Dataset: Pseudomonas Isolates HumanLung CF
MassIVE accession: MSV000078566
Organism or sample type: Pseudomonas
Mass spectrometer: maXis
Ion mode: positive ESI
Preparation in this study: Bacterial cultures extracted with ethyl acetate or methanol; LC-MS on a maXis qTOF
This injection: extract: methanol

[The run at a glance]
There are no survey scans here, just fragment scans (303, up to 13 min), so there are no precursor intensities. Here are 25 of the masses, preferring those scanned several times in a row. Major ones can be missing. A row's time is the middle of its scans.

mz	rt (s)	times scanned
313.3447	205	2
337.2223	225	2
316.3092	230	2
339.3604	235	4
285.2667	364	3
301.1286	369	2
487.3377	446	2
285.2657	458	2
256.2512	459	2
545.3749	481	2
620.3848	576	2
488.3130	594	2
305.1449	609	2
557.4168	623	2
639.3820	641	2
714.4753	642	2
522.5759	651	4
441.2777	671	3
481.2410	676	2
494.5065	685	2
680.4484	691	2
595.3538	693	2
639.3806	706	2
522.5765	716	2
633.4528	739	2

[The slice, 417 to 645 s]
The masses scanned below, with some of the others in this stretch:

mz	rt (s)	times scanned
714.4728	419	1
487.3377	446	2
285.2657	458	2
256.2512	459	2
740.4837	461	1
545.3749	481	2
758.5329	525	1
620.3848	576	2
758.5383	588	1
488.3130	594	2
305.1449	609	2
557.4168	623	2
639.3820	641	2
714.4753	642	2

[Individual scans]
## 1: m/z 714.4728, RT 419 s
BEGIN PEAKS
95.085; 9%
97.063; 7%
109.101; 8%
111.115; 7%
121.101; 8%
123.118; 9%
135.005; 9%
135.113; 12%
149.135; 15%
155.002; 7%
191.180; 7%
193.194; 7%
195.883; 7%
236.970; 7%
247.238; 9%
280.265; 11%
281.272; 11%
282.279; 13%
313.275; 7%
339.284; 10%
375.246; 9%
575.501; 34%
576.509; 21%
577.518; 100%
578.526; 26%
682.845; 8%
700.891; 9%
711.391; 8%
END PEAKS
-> A weak lead: PS 32:2, C38H70NO10P, [M+H-H2O]+. Confidence 0.64.
Fragment ions:
95.085 C7H11+
109.101 C8H13+
121.101 C9H13+
123.118 C9H15+
191.180 C14H23+
280.265 C18H34NO+
282.279 C18H36NO+
313.275 C19H37O3+
575.501 C37H67O4+
576.509 C37H68O4+•
577.518 C37H69O4+

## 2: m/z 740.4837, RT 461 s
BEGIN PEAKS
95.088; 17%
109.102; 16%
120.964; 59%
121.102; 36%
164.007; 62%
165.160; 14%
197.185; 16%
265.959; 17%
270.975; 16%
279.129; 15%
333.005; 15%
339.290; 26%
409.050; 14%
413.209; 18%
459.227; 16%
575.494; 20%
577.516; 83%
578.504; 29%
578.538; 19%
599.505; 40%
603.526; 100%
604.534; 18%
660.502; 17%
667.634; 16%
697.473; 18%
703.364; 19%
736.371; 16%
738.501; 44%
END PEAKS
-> Tentative composition C38H72NNaO9P+.

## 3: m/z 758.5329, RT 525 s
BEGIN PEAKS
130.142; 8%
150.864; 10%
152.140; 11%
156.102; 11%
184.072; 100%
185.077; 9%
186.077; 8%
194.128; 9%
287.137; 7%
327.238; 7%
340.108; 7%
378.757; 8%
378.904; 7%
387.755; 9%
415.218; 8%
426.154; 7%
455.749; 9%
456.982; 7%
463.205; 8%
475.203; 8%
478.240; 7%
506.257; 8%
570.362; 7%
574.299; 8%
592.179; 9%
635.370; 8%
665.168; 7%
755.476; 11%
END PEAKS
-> Tentative composition C41H77NO9P+.

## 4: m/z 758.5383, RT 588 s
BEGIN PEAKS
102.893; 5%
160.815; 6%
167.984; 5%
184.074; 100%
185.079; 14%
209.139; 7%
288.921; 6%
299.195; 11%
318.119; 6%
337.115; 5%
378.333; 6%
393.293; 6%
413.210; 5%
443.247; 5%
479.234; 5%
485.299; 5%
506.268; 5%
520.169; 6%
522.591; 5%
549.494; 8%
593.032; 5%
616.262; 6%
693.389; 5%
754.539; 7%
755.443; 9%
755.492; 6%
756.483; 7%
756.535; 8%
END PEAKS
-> Tentative composition C41H77NO9P+.
Fragment ions:
184.074 C5H15NO4P+
209.139 C9H21O5+

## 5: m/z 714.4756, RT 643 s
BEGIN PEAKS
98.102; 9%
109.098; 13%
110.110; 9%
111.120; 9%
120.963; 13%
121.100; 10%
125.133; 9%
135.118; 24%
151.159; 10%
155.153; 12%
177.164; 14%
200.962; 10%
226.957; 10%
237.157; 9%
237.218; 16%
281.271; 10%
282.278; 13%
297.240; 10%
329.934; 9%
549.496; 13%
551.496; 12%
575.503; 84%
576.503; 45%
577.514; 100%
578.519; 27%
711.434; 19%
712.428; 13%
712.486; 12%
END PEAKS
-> Tentative composition C38H69NO9P+.

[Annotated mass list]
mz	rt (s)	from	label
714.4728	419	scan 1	tentatively PS 32:2, C38H70NO10P [M+H-H2O]+
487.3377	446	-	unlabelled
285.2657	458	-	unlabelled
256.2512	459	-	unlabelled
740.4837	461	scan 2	tentatively C38H72NNaO9P+
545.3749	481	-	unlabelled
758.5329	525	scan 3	tentatively C41H77NO9P+
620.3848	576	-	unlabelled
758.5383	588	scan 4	tentatively C41H77NO9P+
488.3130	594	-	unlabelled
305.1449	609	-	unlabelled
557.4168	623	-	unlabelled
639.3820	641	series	likely an ethoxylated polymer, in a series 44.026 Da apart in neutral mass
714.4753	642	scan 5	tentatively C38H69NO9P+